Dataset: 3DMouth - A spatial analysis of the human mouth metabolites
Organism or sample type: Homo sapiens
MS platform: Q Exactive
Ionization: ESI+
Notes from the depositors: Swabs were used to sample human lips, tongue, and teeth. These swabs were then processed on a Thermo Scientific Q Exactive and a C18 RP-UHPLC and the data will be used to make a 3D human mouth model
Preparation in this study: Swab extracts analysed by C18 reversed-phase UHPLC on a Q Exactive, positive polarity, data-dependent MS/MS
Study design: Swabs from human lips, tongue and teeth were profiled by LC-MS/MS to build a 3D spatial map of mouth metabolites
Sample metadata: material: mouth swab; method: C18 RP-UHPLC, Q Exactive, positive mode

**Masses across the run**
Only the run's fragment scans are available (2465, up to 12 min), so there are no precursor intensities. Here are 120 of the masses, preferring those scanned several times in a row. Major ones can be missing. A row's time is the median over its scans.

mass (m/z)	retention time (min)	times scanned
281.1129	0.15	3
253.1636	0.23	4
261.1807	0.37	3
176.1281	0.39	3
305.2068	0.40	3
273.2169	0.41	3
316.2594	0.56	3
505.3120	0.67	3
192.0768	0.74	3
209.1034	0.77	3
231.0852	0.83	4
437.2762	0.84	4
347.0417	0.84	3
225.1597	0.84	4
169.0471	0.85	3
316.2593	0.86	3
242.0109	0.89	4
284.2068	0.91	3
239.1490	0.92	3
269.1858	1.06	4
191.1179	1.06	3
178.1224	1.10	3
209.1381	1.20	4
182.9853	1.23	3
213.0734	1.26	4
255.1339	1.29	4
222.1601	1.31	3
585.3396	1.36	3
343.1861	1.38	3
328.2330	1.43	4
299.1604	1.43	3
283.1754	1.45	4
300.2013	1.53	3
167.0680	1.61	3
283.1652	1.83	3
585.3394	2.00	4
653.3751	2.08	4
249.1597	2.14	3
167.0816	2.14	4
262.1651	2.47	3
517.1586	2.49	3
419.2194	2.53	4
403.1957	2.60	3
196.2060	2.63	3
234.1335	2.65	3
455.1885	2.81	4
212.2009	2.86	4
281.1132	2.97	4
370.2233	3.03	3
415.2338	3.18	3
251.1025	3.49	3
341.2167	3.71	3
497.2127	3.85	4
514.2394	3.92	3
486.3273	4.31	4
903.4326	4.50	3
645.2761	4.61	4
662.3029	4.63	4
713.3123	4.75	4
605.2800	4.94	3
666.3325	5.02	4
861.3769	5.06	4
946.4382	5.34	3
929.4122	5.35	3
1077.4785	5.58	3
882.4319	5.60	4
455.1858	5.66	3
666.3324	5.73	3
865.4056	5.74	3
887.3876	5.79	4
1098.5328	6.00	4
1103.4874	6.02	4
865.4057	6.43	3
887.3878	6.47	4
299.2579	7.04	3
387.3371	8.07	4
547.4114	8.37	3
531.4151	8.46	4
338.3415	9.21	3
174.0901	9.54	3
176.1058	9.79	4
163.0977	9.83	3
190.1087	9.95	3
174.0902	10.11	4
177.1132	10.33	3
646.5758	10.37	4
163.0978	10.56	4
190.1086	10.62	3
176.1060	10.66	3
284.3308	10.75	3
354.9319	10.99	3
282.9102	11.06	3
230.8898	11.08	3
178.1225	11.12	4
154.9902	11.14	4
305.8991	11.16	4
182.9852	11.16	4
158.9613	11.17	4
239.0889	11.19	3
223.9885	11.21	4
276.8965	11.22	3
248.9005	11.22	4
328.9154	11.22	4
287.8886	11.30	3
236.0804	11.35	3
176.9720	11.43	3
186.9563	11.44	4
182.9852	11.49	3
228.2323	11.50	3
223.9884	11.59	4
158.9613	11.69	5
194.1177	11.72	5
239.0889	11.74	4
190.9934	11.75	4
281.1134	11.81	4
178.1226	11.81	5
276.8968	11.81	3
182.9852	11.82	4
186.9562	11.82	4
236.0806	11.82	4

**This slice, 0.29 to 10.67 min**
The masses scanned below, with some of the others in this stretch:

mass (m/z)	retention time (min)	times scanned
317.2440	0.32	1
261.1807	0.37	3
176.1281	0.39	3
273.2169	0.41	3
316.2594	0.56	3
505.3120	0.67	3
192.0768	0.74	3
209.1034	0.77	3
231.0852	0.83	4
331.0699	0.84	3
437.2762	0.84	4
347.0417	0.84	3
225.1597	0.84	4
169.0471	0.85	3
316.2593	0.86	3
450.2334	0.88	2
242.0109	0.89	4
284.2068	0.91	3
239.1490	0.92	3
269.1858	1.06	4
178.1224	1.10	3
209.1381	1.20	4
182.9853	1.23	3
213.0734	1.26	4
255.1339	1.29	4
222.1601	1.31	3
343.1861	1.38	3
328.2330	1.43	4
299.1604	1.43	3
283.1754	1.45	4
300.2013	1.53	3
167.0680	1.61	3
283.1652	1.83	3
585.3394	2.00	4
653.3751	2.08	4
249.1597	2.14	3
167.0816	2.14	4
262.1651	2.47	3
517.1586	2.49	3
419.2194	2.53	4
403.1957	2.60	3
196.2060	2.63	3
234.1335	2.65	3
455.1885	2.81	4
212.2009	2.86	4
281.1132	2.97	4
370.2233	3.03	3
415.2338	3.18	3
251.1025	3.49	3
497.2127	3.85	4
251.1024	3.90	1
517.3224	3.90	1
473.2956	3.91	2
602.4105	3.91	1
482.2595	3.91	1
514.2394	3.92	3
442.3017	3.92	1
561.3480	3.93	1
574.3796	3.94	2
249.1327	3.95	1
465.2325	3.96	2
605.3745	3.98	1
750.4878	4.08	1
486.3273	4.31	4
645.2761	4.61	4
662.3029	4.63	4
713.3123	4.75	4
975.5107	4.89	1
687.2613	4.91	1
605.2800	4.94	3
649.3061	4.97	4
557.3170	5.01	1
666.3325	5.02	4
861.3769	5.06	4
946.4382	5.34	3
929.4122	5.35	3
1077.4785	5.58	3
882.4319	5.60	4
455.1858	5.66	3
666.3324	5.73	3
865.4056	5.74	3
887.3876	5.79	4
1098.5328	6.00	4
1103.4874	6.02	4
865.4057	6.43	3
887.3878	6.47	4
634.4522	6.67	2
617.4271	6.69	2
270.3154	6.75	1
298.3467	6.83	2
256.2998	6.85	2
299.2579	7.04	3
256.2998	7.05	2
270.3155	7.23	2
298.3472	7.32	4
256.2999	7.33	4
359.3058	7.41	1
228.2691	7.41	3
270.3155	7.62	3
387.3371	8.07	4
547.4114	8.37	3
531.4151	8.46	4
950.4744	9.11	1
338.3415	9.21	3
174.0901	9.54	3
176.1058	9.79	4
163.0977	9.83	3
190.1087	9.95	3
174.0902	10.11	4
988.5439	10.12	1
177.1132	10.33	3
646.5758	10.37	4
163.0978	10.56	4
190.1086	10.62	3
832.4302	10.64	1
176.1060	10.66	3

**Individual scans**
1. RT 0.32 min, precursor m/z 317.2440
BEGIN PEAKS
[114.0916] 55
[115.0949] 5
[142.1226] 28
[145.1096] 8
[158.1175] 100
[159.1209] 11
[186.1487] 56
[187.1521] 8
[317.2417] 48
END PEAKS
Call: Ranked ion formulas (unconfirmed): C16H33N2O4+ 0.70. If right, neutral C16H32N2O4, [M+H]+. Under C16H33N2O4+: assigned product ions: 186.1487 C10H20NO2+, 158.1175 C8H16NO2+, 114.0916 C6H12NO+.

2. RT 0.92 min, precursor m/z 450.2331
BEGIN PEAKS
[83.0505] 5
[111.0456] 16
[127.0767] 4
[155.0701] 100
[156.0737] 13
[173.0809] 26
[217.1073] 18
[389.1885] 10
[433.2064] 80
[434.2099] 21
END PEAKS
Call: Neutral losses: NH3 to 433.2064. Assigned ions: 433.2064 C20H33O10+, 217.1073 C10H17O5+, 173.0809 C8H13O4+, 127.0767 C7H11O2+, 111.0456 C6H7O2+, 83.0505 C5H7O+. [M+NH4]+ of C20H32O10, probably 1,4,7,14,17,20-hexaoxacyclohexacosane-8,13,21,26-tetrone, O=C1CCCCC(=O)OCCOCCOC(=O)CCCCC(=O)OCCOCCO1. Likely class: Carboxylic acids and derivatives.
Structure candidates for C20H32O10 [M+NH4]+, most likely first:
0.74 1,4,7,14,17,20-hexaoxacyclohexacosane-8,13,21,26-tetrone, O=C1CCCCC(=O)OCCOCCOC(=O)CCCCC(=O)OCCOCCO1
0.26 none of these

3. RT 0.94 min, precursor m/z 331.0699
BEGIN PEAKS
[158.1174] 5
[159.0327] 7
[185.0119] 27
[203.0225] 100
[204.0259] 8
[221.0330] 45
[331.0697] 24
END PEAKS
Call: Neutral losses: C6H10O4 to 185.0119. Ranked ion formulas (unconfirmed): C12H16N2O7P+ 0.62; C11H15N4O6S+ 0.15. If right, neutral C12H15N2O7P, [M+H]+. Under C12H16N2O7P+: peaks explained: 221.0330 C6H10N2O5P+, 203.0225 C6H8N2O4P+, 185.0119 C6H6N2O3P+.

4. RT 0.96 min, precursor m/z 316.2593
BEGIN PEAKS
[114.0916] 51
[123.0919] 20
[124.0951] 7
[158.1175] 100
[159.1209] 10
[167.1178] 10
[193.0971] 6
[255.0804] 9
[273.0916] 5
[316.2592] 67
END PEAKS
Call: Ranked ion formulas (unconfirmed): C16H34N3O3+ 0.24.

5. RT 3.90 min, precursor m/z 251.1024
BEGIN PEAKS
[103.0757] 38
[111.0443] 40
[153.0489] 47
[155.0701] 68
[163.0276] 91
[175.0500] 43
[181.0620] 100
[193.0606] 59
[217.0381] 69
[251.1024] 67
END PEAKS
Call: Assigned product ions: 193.0606 C9H9N2O3+, 181.0620 C8H9N2O3+, 175.0500 C9H7N2O2+, 111.0443 C6H7O2+, 103.0757 C5H11O2+. Ion C12H15N2O4+, likely [M+H]+ of C12H14N2O4; structure open.

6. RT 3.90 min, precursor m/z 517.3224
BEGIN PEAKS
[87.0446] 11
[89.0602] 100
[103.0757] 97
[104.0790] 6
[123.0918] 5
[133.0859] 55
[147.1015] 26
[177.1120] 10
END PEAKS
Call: Composition C23H49O12+; not identified further. Likely class: Organooxygen compounds.

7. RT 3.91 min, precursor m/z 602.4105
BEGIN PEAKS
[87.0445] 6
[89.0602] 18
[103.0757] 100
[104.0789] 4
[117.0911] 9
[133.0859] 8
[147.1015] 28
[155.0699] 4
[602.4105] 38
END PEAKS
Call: Ion C28H60NO12+, likely [M+NH4]+ of C28H56O12; structure open.

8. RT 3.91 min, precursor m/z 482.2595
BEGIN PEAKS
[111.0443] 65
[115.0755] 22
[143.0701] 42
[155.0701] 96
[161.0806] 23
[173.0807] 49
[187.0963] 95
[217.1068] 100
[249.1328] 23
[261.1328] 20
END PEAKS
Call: Fragment formulas: 217.1068 C10H17O5+, 187.0963 C9H15O4+, 173.0807 C8H13O4+, 161.0806 C7H13O4+, 143.0701 C7H11O3+, 111.0443 C6H7O2+. Ion C21H40NO11+, likely [M+NH4]+ of C21H36O11; structure open.

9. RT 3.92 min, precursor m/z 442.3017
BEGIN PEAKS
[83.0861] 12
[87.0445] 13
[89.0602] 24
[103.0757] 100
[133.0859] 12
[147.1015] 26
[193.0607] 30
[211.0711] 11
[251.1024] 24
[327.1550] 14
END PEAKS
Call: Fragments: 147.1015 C7H15O3+, 103.0757 C5H11O2+, 89.0602 C4H9O2+, 87.0445 C4H7O2+. Composition C20H44NO9+; not identified further.

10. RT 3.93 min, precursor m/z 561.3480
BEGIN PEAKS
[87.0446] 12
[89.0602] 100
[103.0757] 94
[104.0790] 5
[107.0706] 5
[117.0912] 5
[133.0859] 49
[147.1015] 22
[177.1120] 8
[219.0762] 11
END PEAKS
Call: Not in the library, but it fragments like HO-PEG13-OH (OCCOCCOCCOCCOCCOCCOCCOCCOCCOCCOCCOCCOCCO) offset by -30.0106 = -CH2O. So [M+H]+ of C25H52O13. The formula is firmer than the structure.

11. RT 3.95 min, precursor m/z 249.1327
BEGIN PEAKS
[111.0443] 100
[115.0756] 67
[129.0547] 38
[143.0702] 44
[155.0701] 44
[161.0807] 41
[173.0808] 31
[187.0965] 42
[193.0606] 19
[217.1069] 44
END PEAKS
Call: Assigned product ions: 217.1069 C10H17O5+, 143.0702 C7H11O3+, 115.0756 C6H11O2+, 111.0443 C6H7O2+. Ion C11H21O6+, likely [M+H]+ of C11H20O6; structure open.
Structure candidates for C11H20O6 [M+H]+, most likely first:
0.13 6-O-[2-(2-hydroxyethoxy)ethyl] 1-O-methyl hexanedioate, COC(=O)CCCCC(=O)OCCOCCO (in silico)
0.04 O=C(O)CCCCCC(=O)OCCOCCO (in silico)
0.83 none of these

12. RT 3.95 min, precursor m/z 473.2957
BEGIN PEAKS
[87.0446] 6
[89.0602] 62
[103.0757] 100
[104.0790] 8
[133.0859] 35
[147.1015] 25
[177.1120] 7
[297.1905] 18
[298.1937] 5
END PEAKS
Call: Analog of undecaethylene glycol (OCCOCCOCCOCCOCCOCCOCCOCCOCCOCCOCCO); mass difference -30.0106, -CH2O. That gives C21H44O11 ([M+H]+). The link is tentative.

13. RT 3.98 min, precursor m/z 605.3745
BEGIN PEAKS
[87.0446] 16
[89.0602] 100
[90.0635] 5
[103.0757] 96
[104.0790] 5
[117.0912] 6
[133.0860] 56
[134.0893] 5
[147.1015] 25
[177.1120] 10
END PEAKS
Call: Composition C27H57O14+; not identified further. Likely class: Organooxygen compounds.

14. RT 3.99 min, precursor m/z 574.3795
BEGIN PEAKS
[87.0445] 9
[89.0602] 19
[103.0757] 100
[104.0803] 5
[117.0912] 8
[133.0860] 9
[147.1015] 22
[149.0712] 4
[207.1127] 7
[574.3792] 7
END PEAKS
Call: Fragments: 147.1015 C7H15O3+, 133.0860 C6H13O3+, 103.0757 C5H11O2+, 89.0602 C4H9O2+. Ion C26H56NO12+, likely [M+NH4]+ of C26H52O12; structure open. Likely class: Organooxygen compounds.
Structure candidates for C26H52O12 [M+NH4]+, most likely first:
0.50 C=CCOCCOCCOCCOCCOCCOCCOCCOCCOCCOCCOCCOC
0.06 COCCOCCOCCOCCOCCOCCOCCOCCOCCOCCOC1CCCCO1
0.05 COCCOCCOCCOCCOCCOCCOCCOCCOCCOCCC(=O)OC(C)(C)C
0.39 none of these

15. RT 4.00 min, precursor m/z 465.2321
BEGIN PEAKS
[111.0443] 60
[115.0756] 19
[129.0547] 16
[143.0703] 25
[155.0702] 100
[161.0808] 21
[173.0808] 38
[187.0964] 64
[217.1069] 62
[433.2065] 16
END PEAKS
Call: Appears at about the same time as scan 8, and together they fit one molecule, C21H36O11, as [M+NH4]+ there and [M+H]+ here. The ion is then C21H37O11+.

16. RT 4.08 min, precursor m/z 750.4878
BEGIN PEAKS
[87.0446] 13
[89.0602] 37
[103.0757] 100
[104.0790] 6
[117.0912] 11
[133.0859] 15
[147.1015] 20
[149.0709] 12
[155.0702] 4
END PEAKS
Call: Fragment formulas: 147.1015 C7H15O3+, 103.0757 C5H11O2+, 89.0602 C4H9O2+. Ion C34H72NO16+, likely [M+NH4]+ of C34H68O16; structure open. Likely class: Organooxygen compounds.
Structure candidates for C34H68O16 [M+NH4]+, most likely first:
0.44 C=CCOCCOCCOCCOCCOCCOCCOCCOCCOCCOCCOCCOCCOCCOCCOCCOC
0.03 C=C(C)OCCOCCOCCOCCOCCOCCOCCOCCOCCOCCOCCOCCOCCOCCOCCOC (in silico)
0.03 C=COCCCOCCOCCOCCOCCOCCOCCOCCOCCOCCOCCOCCOCCOCCOCCOC
0.03 COCCOCCOCCOCCOCCOCCOCCOCCOCCOCCOCCOCCOCCOCCOC1CCCCO1 (in silico)
0.47 none of these

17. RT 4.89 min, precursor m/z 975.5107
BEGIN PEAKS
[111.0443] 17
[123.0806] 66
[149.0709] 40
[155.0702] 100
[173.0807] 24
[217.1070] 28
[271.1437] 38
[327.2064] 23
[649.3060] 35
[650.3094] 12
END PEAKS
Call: Best ion formula, uncertain: C44H80NO22+. The selected precursor is its M+1 isotope peak.

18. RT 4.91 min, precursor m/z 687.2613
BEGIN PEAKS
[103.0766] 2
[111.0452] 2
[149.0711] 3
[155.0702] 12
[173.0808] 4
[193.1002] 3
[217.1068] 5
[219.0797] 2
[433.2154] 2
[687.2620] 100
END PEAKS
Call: Ion C30H48KO15+, likely [M+K]+ of C30H48O15; structure open. Likely class: Carboxylic acids and derivatives. This ion alone may not settle the call.

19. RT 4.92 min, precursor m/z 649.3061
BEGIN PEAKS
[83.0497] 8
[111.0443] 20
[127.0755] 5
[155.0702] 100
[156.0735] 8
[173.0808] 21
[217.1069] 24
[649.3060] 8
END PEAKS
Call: Best ion formula, uncertain: C30H49O15+.
Structure candidates for C30H48O15 [M+H]+, most likely first:
0.22 O=C1CCCCC(=O)OCCOCCOC(=O)CCCCC(=O)OCCOCCOC(=O)CCCCC(=O)OCCOCCO1 (in silico)
0.78 none of these

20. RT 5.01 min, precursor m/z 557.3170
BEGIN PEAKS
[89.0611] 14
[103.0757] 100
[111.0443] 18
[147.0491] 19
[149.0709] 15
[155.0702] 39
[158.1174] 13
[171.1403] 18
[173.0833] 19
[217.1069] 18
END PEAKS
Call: Best ion formula, uncertain: C25H49O13+.
Structure candidates for C25H48O13 [M+H]+, most likely first:
0.15 COCCOCCOCCOCCOCCOCCOCCOCCOCCOC(=O)CCCCC(=O)O
0.85 none of these

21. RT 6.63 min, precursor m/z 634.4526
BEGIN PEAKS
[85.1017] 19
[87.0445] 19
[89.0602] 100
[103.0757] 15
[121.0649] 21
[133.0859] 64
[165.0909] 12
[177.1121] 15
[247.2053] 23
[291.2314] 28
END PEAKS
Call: Assigned product ions: 291.2314 C19H31O2+, 247.2053 C17H27O+, 133.0859 C6H13O3+, 89.0602 C4H9O2+. Tentative: Nonoxynol-9 (C33H60O10, [M+NH4]+), C(COCCOCCOCCOc1ccc(CCCCCCCCC)cc1)OCCOCCOCCOCCOCCO, or a close isomer. Belongs to Benzenoids / Phenol ethers.

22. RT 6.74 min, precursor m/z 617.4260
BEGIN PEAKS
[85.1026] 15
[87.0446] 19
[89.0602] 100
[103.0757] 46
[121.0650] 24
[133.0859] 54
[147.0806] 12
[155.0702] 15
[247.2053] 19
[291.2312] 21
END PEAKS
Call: Comes out with scan 21, and the two masses fit one molecule, C33H60O10, as [M+NH4]+ there and [M+H]+ here. [M+H]+ of C33H60O10; a weak lead is Nonoxynol-9, CCCCCCCCCc1ccc(OCCOCCOCCOCCOCCOCCOCCOCCOCCO)cc1 or something close to it.

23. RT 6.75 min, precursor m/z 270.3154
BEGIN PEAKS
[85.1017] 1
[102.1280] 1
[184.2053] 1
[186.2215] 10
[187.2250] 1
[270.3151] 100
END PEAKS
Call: Fragments: 186.2215 C12H28N+, 184.2053 C12H26N+, 102.1280 C6H16N+. Composition C18H40N+; not identified further. Likely class: Organonitrogen compounds.

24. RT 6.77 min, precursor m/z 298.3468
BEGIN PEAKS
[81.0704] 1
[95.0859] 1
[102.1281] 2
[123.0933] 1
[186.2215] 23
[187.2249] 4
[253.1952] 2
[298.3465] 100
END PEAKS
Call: Composition C20H44N+; not identified further. Likely class: Organonitrogen compounds.

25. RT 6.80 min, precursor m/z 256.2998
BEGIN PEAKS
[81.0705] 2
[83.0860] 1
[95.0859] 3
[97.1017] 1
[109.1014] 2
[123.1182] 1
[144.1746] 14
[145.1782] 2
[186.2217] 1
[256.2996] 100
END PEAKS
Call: Composition C17H38N+; not identified further. Likely class: Organonitrogen compounds.

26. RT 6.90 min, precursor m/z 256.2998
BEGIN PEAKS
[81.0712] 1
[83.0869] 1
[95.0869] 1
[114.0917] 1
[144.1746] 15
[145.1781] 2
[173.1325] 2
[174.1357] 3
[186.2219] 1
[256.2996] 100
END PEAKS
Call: Composition C17H38N+; not identified further. Likely class: Organonitrogen compounds.

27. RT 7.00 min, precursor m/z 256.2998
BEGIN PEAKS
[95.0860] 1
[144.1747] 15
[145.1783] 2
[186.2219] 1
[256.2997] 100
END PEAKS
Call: Assigned ions: 186.2219 C12H28N+, 144.1747 C9H22N+. Composition C17H38N+; not identified further. Likely class: Organonitrogen compounds.

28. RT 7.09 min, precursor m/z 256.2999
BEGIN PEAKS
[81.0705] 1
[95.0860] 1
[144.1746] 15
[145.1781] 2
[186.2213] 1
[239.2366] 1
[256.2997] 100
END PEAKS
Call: Composition C17H38N+; not identified further.

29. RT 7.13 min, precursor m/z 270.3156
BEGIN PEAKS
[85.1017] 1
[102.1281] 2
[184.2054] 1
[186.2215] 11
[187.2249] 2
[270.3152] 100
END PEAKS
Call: Composition C18H40N+; not identified further. Likely class: Organonitrogen compounds.

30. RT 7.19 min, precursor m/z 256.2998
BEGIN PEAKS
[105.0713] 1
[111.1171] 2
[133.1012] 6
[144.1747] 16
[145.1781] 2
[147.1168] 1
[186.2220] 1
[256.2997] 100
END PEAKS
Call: Composition C17H38N+; not identified further. Likely class: Organonitrogen compounds.

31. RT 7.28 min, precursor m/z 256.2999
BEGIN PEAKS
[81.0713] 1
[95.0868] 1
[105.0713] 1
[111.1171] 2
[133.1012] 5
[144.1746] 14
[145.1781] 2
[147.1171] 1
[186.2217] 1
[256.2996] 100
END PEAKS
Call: Composition C17H38N+; not identified further. Likely class: Organonitrogen compounds.

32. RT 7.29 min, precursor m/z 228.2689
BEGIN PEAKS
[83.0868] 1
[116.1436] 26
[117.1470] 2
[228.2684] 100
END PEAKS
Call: Fragment formulas: 116.1436 C7H18N+, 83.0868 C6H11+. Composition C15H34N+; not identified further. Likely class: Organonitrogen compounds.

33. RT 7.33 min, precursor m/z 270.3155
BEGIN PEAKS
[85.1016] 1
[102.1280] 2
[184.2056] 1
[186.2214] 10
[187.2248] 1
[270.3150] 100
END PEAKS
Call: Composition C18H40N+; not identified further. Likely class: Organonitrogen compounds.

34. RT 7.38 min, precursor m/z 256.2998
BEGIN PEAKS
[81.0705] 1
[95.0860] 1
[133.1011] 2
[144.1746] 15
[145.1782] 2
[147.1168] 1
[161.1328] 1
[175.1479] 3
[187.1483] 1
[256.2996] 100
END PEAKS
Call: Composition C17H38N+; not identified further. Likely class: Organonitrogen compounds.

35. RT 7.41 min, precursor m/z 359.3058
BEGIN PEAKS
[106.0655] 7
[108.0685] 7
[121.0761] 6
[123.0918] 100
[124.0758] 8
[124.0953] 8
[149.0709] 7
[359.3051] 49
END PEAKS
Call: Ion C23H39N2O+, likely [M+H]+ of C23H38N2O; structure open. Likely class: Benzene and substituted derivatives.

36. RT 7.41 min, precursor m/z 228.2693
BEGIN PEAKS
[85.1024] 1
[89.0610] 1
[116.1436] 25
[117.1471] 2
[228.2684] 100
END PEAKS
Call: Composition C15H34N+; not identified further. Likely class: Organonitrogen compounds.

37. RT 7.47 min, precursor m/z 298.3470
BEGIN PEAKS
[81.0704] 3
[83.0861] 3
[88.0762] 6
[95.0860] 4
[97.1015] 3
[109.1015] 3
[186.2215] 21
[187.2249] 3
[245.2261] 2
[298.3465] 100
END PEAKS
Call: Composition C20H44N+; not identified further. Likely class: Organonitrogen compounds.

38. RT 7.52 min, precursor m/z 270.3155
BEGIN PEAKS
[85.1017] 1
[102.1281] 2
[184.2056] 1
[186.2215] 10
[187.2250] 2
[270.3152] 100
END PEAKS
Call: Peaks explained: 186.2215 C12H28N+, 102.1281 C6H16N+. Composition C18H40N+; not identified further. Likely class: Organonitrogen compounds.

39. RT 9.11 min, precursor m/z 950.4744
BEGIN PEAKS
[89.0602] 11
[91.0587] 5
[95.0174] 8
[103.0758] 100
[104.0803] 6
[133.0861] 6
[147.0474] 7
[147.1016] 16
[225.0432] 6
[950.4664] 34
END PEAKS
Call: Small ions: 89.0602 C4H9O2+.

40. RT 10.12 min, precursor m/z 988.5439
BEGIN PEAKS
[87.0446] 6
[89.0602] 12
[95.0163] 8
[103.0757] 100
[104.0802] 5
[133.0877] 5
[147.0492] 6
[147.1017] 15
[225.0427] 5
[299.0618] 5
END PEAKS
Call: Small ions: 89.0602 C4H9O2+, 87.0446 C4H7O2+.

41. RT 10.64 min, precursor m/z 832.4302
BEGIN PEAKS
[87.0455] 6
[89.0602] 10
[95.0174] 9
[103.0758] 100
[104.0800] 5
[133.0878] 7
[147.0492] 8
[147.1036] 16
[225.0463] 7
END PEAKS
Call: Small ions: 89.0602 C4H9O2+, 87.0455 C4H7O2+.

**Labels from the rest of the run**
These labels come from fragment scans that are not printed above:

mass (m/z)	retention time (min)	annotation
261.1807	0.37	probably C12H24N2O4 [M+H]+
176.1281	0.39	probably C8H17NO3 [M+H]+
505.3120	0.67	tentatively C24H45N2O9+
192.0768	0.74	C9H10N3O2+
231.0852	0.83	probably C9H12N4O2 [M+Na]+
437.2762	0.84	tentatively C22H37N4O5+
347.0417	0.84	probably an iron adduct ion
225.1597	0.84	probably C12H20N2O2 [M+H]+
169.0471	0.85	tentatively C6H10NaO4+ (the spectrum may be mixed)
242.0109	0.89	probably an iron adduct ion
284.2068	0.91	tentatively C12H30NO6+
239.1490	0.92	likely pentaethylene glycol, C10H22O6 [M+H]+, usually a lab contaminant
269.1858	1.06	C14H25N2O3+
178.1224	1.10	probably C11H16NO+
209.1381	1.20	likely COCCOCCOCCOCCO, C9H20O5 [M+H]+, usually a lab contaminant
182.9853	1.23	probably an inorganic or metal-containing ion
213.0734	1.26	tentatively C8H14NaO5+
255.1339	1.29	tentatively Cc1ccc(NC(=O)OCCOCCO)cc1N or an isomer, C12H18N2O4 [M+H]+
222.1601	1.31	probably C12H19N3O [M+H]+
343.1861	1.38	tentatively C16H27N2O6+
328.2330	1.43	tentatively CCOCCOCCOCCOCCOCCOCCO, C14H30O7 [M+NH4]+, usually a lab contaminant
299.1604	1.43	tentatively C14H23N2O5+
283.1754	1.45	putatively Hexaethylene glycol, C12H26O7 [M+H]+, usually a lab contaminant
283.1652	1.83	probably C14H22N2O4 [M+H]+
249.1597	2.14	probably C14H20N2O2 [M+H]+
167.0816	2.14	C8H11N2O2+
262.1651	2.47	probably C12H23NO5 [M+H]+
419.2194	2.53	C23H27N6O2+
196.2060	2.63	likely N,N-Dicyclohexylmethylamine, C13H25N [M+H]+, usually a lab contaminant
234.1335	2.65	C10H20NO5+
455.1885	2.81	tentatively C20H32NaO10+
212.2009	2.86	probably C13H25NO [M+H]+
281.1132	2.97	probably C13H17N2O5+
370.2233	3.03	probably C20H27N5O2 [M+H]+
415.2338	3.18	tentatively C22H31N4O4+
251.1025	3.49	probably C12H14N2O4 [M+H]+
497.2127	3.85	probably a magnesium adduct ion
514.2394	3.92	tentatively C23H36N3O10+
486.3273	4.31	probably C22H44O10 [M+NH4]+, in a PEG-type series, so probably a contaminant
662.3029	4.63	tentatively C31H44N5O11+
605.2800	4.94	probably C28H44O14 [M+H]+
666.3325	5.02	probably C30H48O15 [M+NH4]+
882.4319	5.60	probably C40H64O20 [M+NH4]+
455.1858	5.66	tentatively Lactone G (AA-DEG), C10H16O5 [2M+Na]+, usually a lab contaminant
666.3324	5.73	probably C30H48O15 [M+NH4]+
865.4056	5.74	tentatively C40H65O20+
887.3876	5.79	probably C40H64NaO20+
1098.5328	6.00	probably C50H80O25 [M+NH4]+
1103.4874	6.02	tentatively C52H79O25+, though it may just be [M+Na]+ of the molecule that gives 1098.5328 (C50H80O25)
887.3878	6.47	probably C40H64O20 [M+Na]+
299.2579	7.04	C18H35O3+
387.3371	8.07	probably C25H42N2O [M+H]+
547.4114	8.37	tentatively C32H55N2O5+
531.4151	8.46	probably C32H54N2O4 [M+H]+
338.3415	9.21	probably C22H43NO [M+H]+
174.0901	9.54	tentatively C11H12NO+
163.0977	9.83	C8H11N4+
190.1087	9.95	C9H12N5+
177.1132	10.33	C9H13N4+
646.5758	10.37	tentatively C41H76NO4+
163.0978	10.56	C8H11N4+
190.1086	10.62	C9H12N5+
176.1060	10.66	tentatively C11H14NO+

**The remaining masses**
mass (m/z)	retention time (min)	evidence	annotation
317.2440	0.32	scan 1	unassigned
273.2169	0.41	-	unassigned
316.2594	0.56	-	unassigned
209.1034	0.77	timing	probably [M+H]+ of the molecule that gives 231.0852 (C9H12N4O2)
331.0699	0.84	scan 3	unassigned
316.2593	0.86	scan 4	unassigned
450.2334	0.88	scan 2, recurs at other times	likely 1,4,7,14,17,20-hexaoxacyclohexacosane-8,13,21,26-tetrone, C20H32O10 [M+NH4]+, usually a lab contaminant (perhaps background, or a peak's tail)
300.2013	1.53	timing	probably [M+NH4]+ of the molecule that gives 283.1754 (putatively Hexaethylene glycol), usually a lab contaminant
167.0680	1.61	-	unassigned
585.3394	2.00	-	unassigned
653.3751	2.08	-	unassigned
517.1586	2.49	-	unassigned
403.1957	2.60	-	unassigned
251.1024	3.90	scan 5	probably C12H14N2O4 [M+H]+
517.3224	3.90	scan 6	C23H49O12+, in a PEG-type series, so probably a contaminant
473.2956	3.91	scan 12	probably C21H44O11 [M+H]+, in a PEG-type series, so probably a contaminant
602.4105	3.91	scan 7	probably C28H56O12 [M+NH4]+, in a PEG-type series, so probably a contaminant
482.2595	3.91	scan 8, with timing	probably [M+NH4]+ of the molecule that gives 465.2325 (C21H36O11)
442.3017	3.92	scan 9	C20H44NO9+, in a PEG-type series, so probably a contaminant
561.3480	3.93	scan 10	probably C25H52O13 [M+H]+, in a PEG-type series, so probably a contaminant
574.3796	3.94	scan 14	probably C26H52O12 [M+NH4]+, in a PEG-type series, so probably a contaminant
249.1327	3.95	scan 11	probably C11H20O6 [M+H]+
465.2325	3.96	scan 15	probably C21H36O11 [M+H]+
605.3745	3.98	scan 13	C27H57O14+, in a PEG-type series, so probably a contaminant
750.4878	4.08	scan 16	probably C34H68O16 [M+NH4]+, in a PEG-type series, so probably a contaminant
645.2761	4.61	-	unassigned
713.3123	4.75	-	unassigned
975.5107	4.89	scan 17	perhaps an isotope peak of C44H80NO22+
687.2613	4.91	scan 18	probably C30H48O15 [M+K]+
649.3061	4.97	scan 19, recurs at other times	tentatively C30H49O15+ (perhaps background, or a peak's tail)
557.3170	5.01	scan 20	tentatively C25H49O13+
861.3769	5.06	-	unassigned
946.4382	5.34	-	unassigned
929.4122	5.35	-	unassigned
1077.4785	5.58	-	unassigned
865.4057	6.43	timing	probably [M+H]+ of the molecule that gives 887.3878 (C40H64O20)
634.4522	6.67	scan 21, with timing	probably [M+NH4]+ of the molecule that gives 617.4271 (tentatively Nonoxynol-9 or an isomer), usually a lab contaminant
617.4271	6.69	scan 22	tentatively Nonoxynol-9 or an isomer, C33H60O10 [M+H]+, usually a lab contaminant
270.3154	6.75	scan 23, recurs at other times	C18H40N+ (perhaps background, or a peak's tail)
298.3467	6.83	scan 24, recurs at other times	C20H44N+ (perhaps background, or a peak's tail)
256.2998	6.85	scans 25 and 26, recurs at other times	C17H38N+ (perhaps background, or a peak's tail)
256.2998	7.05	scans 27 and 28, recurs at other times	C17H38N+ (perhaps background, or a peak's tail)
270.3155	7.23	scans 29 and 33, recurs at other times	C18H40N+ (perhaps background, or a peak's tail)
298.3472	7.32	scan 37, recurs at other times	C20H44N+ (perhaps background, or a peak's tail)
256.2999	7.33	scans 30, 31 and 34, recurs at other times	C17H38N+ (perhaps background, or a peak's tail)
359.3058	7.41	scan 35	probably C23H38N2O [M+H]+
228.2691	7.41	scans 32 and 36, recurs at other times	C15H34N+ (perhaps background, or a peak's tail)
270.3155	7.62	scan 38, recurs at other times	C18H40N+ (perhaps background, or a peak's tail)
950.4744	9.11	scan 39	unassigned
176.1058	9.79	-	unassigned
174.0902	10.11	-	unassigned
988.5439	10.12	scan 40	unassigned
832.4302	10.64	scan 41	unassigned

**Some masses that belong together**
- At 0.83 min, 2 masses probably come from one molecule, C9H12N4O2: 231.0852 [M+Na]+ and 209.1034 [M+H]+.
- At 1.45 min, 2 masses probably come from one molecule, putatively Hexaethylene glycol (C12H26O7), usually a lab contaminant: 283.1754 [M+H]+ and 300.2013 [M+NH4]+.
- At 3.96 min, 2 masses probably come from one molecule, C21H36O11: 465.2325 [M+H]+ and 482.2595 [M+NH4]+.
- At 6.47 min, 2 masses probably come from one molecule, C40H64O20: 887.3878 [M+Na]+ and 865.4057 [M+H]+.
- At 6.69 min, 2 masses probably come from one molecule, tentatively Nonoxynol-9 or an isomer (C33H60O10), usually a lab contaminant: 617.4271 [M+H]+ and 634.4522 [M+NH4]+.